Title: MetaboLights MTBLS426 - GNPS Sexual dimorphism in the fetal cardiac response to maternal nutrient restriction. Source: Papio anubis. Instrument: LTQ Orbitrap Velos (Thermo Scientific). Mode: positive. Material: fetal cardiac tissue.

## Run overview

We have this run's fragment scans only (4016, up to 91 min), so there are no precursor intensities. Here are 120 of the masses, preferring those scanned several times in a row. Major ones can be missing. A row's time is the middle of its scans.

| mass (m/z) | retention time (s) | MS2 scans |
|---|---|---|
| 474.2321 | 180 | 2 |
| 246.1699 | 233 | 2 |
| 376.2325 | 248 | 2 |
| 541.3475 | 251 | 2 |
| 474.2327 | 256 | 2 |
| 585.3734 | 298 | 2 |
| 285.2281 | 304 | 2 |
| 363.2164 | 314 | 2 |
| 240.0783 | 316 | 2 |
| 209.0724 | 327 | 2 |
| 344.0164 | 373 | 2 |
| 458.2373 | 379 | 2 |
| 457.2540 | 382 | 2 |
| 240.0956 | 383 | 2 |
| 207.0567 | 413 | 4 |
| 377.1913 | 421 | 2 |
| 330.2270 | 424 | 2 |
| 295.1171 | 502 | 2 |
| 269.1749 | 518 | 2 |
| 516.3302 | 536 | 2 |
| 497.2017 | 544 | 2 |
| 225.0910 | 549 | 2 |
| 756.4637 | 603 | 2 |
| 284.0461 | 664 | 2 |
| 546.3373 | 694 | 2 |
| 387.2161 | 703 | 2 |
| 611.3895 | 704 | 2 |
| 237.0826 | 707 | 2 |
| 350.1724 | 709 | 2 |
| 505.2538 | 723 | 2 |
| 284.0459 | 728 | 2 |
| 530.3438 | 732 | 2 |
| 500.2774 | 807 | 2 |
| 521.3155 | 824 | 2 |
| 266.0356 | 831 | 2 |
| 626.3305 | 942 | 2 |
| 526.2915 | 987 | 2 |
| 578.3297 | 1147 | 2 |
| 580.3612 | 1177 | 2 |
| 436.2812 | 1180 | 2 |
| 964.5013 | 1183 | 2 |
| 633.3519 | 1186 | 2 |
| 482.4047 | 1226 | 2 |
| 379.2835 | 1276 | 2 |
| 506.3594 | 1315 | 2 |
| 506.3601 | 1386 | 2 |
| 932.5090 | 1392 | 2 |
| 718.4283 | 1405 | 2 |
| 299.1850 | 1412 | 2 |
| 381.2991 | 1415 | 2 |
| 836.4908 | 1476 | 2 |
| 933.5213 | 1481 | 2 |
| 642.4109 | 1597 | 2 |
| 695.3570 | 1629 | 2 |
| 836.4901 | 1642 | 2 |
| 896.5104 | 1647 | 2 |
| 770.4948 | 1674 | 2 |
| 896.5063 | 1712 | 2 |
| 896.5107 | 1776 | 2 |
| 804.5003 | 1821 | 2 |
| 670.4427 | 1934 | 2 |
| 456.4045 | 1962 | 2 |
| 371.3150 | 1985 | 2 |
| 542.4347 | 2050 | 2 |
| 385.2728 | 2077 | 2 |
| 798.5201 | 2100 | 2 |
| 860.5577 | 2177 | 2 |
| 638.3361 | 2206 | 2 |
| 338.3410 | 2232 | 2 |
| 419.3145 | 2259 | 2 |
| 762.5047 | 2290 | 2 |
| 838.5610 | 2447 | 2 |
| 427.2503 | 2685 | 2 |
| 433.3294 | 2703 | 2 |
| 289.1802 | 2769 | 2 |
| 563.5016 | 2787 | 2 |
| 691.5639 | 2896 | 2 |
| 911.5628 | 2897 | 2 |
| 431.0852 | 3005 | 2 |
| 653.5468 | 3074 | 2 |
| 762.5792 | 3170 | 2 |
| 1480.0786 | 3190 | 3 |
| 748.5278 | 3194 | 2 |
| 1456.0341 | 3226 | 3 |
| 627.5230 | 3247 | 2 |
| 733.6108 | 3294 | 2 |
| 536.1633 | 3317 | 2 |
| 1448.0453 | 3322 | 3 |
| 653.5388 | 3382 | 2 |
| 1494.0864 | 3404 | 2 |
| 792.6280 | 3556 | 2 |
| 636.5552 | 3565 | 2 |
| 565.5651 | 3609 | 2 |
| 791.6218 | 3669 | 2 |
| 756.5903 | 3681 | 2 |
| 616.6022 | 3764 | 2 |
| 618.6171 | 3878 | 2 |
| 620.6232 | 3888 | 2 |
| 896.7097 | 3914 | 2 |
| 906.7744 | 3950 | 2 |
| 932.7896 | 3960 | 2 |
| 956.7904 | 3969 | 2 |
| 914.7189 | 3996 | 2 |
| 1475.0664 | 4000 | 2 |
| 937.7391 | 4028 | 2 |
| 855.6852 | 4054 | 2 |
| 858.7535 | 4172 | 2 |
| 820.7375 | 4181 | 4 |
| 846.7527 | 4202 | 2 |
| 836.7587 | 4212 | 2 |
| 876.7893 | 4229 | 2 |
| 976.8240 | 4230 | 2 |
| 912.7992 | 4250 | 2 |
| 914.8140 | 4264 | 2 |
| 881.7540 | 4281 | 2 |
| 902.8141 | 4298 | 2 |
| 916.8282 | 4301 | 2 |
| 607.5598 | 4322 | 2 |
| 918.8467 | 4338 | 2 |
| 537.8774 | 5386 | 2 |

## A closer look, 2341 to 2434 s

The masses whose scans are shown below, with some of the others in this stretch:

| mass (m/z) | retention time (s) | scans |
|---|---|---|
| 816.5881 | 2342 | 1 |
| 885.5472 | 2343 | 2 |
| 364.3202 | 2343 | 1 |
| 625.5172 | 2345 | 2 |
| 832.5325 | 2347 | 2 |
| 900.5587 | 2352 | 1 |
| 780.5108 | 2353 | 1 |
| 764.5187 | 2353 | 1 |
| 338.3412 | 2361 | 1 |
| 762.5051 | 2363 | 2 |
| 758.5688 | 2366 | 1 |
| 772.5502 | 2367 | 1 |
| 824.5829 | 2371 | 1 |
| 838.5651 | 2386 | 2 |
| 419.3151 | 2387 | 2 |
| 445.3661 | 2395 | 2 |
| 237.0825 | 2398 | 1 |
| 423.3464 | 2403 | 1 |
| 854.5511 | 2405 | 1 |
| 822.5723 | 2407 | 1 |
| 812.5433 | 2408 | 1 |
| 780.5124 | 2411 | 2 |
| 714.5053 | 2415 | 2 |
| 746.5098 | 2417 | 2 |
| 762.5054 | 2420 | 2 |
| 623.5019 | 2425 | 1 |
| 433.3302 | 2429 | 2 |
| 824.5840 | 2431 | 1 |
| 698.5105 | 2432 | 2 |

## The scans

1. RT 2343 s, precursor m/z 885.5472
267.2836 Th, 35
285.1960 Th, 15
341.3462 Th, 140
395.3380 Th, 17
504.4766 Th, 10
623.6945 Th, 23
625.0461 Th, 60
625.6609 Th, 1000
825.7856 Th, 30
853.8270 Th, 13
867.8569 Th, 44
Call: The ion is C47H82O13P+. A better scan would help confirm this. Much of the strong signal is not assigned to this ion.

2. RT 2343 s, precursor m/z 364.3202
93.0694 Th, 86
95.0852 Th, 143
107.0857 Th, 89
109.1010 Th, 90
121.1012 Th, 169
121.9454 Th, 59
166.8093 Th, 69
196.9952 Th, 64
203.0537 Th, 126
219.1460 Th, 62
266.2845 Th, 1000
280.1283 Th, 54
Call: The ion is C23H42NO2+.
Annotated peaks:
  93.0694 = C7H9+
  95.0852 = C7H11+
  107.0857 = C8H11+
  109.1010 = C8H13+
  121.1012 = C9H13+
  266.2845 = C18H36N+ loss of C5H6O2

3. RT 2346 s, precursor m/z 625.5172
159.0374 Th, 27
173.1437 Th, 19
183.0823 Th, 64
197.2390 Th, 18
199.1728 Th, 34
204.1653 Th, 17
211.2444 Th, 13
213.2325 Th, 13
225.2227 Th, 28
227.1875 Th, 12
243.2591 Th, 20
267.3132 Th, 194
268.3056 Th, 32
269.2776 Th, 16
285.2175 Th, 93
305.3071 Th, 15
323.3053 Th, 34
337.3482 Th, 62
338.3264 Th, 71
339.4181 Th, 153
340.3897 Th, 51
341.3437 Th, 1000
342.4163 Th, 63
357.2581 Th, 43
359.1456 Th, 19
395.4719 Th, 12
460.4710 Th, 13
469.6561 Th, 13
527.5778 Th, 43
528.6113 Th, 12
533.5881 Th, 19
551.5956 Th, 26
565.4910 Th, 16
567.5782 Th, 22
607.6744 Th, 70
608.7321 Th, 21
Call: The ion is C41H69O4+. A better scan would help confirm this.

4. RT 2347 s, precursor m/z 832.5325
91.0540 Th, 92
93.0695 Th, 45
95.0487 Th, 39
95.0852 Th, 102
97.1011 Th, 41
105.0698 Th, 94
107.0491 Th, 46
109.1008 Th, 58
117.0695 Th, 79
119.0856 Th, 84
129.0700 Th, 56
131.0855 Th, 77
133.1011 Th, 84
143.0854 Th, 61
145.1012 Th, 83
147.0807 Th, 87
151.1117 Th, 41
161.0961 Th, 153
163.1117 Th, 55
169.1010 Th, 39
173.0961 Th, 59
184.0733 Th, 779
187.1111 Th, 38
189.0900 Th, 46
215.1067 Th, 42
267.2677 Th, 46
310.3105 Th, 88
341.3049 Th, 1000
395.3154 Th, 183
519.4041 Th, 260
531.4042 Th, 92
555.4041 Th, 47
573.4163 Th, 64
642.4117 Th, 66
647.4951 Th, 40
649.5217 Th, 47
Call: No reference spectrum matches. No confident formula. Fragments with one fitting formula: 145.1012 C11H13+, 143.0854 C11H11+, 133.1011 C10H13+, 131.0855 C10H11+, 129.0700 C10H9+, 119.0856 C9H11+, 117.0695 C9H9+, 109.1008 C8H13+, 105.0698 C8H9+, 95.0852 C7H11+, 91.0540 C7H7+.

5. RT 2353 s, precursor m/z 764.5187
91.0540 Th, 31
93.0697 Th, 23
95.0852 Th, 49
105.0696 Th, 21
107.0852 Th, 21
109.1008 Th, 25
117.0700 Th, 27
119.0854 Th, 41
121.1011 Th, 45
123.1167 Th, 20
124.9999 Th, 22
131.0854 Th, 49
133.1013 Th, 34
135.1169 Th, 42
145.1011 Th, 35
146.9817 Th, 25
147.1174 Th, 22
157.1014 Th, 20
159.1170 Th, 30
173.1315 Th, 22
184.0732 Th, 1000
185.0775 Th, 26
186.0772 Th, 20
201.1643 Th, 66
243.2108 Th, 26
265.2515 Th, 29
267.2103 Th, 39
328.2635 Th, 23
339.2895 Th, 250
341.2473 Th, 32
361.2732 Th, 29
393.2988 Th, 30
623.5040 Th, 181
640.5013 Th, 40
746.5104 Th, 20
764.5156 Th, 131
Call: The ion is C43H75NO8P+.
Annotated peaks:
  95.0852 = C7H11+
  119.0854 = C9H11+
  121.1011 = C9H13+
  131.0854 = C10H11+
  135.1169 = C10H15+
  184.0732 = C5H15NO4P+
  201.1643 = C15H21+
  339.2895 = C21H39O3+
  623.5040 = C41H67O4+
  764.5156 = precursor

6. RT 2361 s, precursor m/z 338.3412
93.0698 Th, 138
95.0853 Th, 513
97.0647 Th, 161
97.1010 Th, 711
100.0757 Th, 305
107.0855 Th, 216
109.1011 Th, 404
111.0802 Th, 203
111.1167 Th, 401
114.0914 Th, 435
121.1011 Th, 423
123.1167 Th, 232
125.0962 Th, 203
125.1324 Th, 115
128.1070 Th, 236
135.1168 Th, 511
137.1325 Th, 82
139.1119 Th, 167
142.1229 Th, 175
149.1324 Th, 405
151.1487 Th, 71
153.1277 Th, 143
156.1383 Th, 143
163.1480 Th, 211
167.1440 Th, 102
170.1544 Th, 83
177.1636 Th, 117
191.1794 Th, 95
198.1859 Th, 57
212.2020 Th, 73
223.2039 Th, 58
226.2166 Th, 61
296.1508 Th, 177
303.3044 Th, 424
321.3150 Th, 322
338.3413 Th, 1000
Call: C22H44NO+; most likely C22H43NO as [M+H]+. No structure assigned. Likely class: Fatty Acyls.
Annotated peaks:
  93.0698 = C7H9+
  95.0853 = C7H11+
  97.0647 = C6H9O+
  97.1010 = C7H13+
  100.0757 = C5H10NO+
  107.0855 = C8H11+
  109.1011 = C8H13+
  111.0802 = C7H11O+
  111.1167 = C8H15+
  114.0914 = C6H12NO+
  121.1011 = C9H13+
  123.1167 = C9H15+
  125.0962 = C8H13O+
  125.1324 = C9H17+
  128.1070 = C7H14NO+
  135.1168 = C10H15+
  137.1325 = C10H17+
  139.1119 = C9H15O+
  142.1229 = C8H16NO+
  149.1324 = C11H17+
  151.1487 = C11H19+
  153.1277 = C10H17O+
  156.1383 = C9H18NO+
  163.1480 = C12H19+
  167.1440 = C11H19O+
  170.1544 = C10H20NO+
  177.1636 = C13H21+
  198.1859 = C12H24NO+
  212.2020 = C13H26NO+
  226.2166 = C14H28NO+
  303.3044 = C22H39+ loss of H2O + NH3
  321.3150 = C22H41O+ loss of NH3
  338.3413 = precursor

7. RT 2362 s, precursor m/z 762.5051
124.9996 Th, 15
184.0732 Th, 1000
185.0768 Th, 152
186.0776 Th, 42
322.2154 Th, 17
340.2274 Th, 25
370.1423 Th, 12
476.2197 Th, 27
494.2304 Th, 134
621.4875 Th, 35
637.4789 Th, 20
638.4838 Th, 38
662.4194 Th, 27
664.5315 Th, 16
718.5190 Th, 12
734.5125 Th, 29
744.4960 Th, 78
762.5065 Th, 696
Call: Tentative composition C43H73NO8P+.
Annotated peaks:
  184.0732 = C5H15NO4P+
  494.2304 = C25H37NO7P+
  744.4960 = C43H71NO7P+ loss of H2O
  762.5065 = precursor

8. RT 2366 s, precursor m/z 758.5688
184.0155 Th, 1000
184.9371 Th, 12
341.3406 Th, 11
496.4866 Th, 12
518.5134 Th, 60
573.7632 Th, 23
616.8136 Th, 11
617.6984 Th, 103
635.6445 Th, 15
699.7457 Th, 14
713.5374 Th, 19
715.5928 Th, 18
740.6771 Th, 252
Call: Probably PC 34:2, C42H80NO8P, as [M+H]+.
Annotated peaks:
  184.0155 = C7H7NO3P+

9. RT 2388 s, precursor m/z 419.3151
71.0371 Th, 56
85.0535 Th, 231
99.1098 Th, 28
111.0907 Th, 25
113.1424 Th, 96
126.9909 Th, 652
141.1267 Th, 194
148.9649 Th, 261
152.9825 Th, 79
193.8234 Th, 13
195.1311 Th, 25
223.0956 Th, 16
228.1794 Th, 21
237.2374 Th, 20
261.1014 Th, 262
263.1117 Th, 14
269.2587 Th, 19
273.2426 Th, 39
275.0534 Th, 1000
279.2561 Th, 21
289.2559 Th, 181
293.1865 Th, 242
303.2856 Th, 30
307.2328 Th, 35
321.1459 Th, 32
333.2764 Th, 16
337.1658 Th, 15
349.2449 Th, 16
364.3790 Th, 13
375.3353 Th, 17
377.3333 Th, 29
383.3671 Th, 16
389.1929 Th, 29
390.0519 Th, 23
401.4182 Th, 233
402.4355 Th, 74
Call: Tentative composition C26H43O4+. Much of the strong signal is not assigned to this ion.

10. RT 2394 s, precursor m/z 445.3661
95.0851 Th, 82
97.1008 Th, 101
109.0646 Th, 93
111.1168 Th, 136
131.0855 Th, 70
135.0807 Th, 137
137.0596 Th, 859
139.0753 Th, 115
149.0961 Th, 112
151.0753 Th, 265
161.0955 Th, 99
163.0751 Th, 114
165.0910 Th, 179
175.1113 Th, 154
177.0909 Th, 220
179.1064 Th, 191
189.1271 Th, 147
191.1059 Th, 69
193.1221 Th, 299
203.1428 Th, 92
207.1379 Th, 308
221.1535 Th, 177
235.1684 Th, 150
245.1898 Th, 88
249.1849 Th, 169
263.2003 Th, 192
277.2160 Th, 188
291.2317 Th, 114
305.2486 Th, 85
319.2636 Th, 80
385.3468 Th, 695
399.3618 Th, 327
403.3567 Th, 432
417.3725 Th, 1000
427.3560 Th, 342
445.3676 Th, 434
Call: The ion is C29H49O3+.
Annotated peaks:
  95.0851 = C7H11+
  97.1008 = C7H13+
  109.0646 = C7H9O+
  111.1168 = C8H15+
  131.0855 = C10H11+
  135.0807 = C9H11O+
  137.0596 = C8H9O2+
  139.0753 = C8H11O2+
  149.0961 = C10H13O+
  151.0753 = C9H11O2+
  161.0955 = C11H13O+
  163.0751 = C10H11O2+
  165.0910 = C10H13O2+
  175.1113 = C12H15O+
  177.0909 = C11H13O2+
  179.1064 = C11H15O2+
  189.1271 = C13H17O+
  191.1059 = C12H15O2+
  193.1221 = C12H17O2+
  203.1428 = C14H19O+
  207.1379 = C13H19O2+
  221.1535 = C14H21O2+
  235.1684 = C15H23O2+
  245.1898 = C17H25O+
  249.1849 = C16H25O2+
  263.2003 = C17H27O2+
  277.2160 = C18H29O2+
  291.2317 = C19H31O2+
  305.2486 = C20H33O2+
  319.2636 = C21H35O2+
  385.3468 = C27H45O+ loss of C2H4O2
  399.3618 = C28H47O+ loss of CH2O2
  403.3567 = C27H47O2+ loss of C2H2O
  417.3725 = C28H49O2+ loss of CO
  427.3560 = C29H47O2+ loss of H2O
  445.3676 = precursor

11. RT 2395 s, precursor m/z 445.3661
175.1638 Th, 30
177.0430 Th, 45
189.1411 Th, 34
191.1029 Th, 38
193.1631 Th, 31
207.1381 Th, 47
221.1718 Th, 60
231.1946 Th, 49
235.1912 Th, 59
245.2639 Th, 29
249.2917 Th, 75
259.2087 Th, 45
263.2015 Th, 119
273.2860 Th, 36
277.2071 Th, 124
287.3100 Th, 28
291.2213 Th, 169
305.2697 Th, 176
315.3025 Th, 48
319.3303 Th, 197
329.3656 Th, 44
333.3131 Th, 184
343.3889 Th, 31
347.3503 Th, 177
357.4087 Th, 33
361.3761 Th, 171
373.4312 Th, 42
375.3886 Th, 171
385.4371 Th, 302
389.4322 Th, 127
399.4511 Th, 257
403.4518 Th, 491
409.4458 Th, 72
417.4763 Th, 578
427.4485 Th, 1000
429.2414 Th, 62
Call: The ion is C29H49O3+. A better scan would help confirm this. Much of the strong signal is not assigned to this ion.

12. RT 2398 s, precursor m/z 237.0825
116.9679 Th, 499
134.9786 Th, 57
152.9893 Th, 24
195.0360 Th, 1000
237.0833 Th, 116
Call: Likely inorganic or metal-containing ion.

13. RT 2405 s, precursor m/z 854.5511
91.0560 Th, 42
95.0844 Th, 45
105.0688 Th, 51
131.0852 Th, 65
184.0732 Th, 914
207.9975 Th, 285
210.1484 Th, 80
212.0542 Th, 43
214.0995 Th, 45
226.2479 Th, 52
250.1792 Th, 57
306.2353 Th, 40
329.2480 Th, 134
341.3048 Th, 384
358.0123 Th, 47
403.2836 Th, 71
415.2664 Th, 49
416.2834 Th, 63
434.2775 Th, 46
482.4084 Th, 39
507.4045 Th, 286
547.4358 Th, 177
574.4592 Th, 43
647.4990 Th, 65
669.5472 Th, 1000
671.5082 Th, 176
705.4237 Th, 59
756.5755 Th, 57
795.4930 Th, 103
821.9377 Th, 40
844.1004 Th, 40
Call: C46H81NO11P+; most likely C46H80NO11P as [M+H]+. No structure assigned.
Annotated peaks:
  105.0688 = C8H9+
  131.0852 = C10H11+
  184.0732 = C5H15NO4P+
  210.1484 = C12H20NO2+
  212.0542 = C9H10NO5+
  250.1792 = C15H24NO2+
  329.2480 = C22H33O2+
  341.3048 = C21H41O3+
  403.2836 = C25H39O4+
  415.2664 = C22H39O7+
  507.4045 = C31H55O5+
  547.4358 = C34H59O5+
  574.4592 = C32H65NO5P+
  669.5472 = C43H73O5+
  756.5755 = C46H78NO7+ loss of H3PO4

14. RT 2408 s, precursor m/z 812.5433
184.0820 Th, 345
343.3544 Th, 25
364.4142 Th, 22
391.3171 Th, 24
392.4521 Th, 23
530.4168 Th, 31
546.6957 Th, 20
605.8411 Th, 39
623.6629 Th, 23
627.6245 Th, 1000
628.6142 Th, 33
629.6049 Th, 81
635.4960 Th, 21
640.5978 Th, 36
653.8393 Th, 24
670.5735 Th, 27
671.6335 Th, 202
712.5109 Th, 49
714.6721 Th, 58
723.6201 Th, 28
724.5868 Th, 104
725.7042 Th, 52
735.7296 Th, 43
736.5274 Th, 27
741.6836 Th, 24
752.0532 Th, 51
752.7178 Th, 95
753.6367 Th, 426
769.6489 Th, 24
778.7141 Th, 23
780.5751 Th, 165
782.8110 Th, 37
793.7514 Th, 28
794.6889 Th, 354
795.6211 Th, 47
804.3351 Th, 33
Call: Tentative composition C44H79NO10P+. Much of the strong signal is not assigned to this ion.

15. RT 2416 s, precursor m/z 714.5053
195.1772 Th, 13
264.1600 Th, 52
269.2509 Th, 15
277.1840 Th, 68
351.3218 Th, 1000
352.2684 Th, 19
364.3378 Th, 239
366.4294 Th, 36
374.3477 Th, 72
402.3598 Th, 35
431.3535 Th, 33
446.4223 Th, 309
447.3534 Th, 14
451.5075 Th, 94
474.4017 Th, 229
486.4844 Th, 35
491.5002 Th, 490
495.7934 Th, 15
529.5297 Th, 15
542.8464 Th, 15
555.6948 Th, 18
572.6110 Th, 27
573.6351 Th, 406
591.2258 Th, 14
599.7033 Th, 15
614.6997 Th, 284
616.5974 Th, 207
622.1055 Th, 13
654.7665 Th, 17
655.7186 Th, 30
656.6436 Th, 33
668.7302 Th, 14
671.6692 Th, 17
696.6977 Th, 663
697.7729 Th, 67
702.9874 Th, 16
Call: The ion is C39H73NO8P+. A better scan would help confirm this. Much of the strong signal is not assigned to this ion.

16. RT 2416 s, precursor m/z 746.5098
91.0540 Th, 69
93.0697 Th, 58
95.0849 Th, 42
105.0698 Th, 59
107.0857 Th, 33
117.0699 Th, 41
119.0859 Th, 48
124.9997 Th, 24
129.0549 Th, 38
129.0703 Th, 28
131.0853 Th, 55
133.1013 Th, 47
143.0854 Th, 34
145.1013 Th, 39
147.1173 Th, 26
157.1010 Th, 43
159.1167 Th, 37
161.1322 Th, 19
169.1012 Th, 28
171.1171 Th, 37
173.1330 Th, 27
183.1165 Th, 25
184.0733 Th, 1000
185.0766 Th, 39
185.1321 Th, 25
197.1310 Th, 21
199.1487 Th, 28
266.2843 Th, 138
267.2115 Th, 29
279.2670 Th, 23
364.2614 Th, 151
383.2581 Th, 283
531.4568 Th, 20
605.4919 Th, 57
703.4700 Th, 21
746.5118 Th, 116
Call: The ion is C43H73NO7P+.
Annotated peaks:
  91.0540 = C7H7+
  93.0697 = C7H9+
  95.0849 = C7H11+
  105.0698 = C8H9+
  117.0699 = C9H9+
  119.0859 = C9H11+
  131.0853 = C10H11+
  133.1013 = C10H13+
  157.1010 = C12H13+
  184.0733 = C5H15NO4P+
  266.2843 = C18H36N+
  383.2581 = C25H35O3+
  605.4919 = C41H65O3+
  746.5118 = precursor

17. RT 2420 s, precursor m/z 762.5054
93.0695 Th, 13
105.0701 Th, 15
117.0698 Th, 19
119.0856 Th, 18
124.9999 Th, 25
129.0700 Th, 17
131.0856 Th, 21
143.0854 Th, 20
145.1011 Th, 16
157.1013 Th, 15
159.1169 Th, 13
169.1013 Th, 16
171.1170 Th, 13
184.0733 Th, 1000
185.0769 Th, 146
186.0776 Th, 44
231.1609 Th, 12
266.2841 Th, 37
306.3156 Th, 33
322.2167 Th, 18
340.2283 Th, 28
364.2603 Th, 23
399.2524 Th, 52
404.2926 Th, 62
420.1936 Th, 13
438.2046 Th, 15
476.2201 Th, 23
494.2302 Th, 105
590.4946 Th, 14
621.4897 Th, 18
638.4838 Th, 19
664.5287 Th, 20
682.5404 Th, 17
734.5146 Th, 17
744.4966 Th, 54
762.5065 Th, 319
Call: Tentative composition C43H73NO8P+.
Annotated peaks:
  184.0733 = C5H15NO4P+
  494.2302 = C25H37NO7P+
  744.4966 = C43H71NO7P+ loss of H2O
  762.5065 = precursor

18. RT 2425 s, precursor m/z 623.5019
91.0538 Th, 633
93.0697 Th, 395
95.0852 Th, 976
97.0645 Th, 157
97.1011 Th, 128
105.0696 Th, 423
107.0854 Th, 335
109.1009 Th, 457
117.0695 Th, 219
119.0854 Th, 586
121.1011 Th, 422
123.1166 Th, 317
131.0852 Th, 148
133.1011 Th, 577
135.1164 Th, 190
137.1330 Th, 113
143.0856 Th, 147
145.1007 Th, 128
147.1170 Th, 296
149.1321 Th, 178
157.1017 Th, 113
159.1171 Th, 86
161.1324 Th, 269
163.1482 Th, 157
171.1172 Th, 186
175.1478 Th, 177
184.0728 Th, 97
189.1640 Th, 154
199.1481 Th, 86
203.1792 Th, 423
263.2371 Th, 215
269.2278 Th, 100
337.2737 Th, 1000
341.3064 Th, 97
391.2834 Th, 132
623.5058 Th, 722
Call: C41H67O4+; most likely C41H68O5 as [M+H-H2O]+. No structure assigned. Likely class: Glycerolipids.
Annotated peaks:
  91.0538 = C7H7+
  93.0697 = C7H9+
  95.0852 = C7H11+
  97.0645 = C6H9O+
  97.1011 = C7H13+
  105.0696 = C8H9+
  107.0854 = C8H11+
  109.1009 = C8H13+
  117.0695 = C9H9+
  119.0854 = C9H11+
  121.1011 = C9H13+
  123.1166 = C9H15+
  131.0852 = C10H11+
  133.1011 = C10H13+
  135.1164 = C10H15+
  137.1330 = C10H17+
  143.0856 = C11H11+
  145.1007 = C11H13+
  147.1170 = C11H15+
  149.1321 = C11H17+
  157.1017 = C12H13+
  159.1171 = C12H15+
  161.1324 = C12H17+
  163.1482 = C12H19+
  171.1172 = C13H15+
  175.1478 = C13H19+
  189.1640 = C14H21+
  199.1481 = C15H19+
  203.1792 = C15H23+
  263.2371 = C18H31O+
  269.2278 = C20H29+
  337.2737 = C21H37O3+
  341.3064 = C21H41O3+
  391.2834 = C24H39O4+
  623.5058 = precursor

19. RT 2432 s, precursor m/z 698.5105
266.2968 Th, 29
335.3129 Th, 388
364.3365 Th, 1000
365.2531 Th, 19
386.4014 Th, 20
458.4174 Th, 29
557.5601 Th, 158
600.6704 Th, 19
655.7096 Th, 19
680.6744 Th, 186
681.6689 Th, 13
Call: The ion is C39H73NO7P+. A better scan would help confirm this.

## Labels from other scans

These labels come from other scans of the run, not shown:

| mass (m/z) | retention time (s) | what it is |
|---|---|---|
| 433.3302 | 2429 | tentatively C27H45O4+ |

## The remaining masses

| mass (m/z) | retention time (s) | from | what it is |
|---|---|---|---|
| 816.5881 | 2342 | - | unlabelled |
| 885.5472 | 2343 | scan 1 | probably C47H82O13P+ (the spectrum may be mixed) |
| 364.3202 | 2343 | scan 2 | C23H42NO2+ |
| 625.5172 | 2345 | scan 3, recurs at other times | probably C41H69O4+ (perhaps background, or a peak's tail) |
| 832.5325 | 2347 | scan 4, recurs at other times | unlabelled (perhaps background, or a peak's tail) |
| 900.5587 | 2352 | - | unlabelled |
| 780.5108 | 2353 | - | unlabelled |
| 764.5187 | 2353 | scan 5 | C43H75NO8P+ |
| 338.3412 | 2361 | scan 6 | probably C22H43NO [M+H]+ |
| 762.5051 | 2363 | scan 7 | tentatively C43H73NO8P+ |
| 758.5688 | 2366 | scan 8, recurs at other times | likely PC 34:2, C42H80NO8P [M+H]+ (perhaps background, or a peak's tail) |
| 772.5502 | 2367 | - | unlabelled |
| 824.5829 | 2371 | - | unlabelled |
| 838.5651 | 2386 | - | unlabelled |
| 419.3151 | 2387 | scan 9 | tentatively C26H43O4+ (the spectrum may be mixed) |
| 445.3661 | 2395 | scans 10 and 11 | C29H49O3+ |
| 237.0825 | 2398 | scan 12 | probably an inorganic or metal-containing ion |
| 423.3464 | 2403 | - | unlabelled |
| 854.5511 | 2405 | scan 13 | probably C46H80NO11P [M+H]+ |
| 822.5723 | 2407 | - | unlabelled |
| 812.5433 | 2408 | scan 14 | tentatively C44H79NO10P+ (the spectrum may be mixed) |
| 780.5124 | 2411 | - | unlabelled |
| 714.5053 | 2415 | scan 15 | probably C39H73NO8P+ (the spectrum may be mixed) |
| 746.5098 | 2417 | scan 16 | C43H73NO7P+ |
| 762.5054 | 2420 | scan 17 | tentatively C43H73NO8P+ |
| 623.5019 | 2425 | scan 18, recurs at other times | probably C41H68O5 [M+H-H2O]+ (perhaps background, or a peak's tail) |
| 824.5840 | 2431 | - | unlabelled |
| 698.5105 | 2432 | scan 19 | probably C39H73NO7P+ |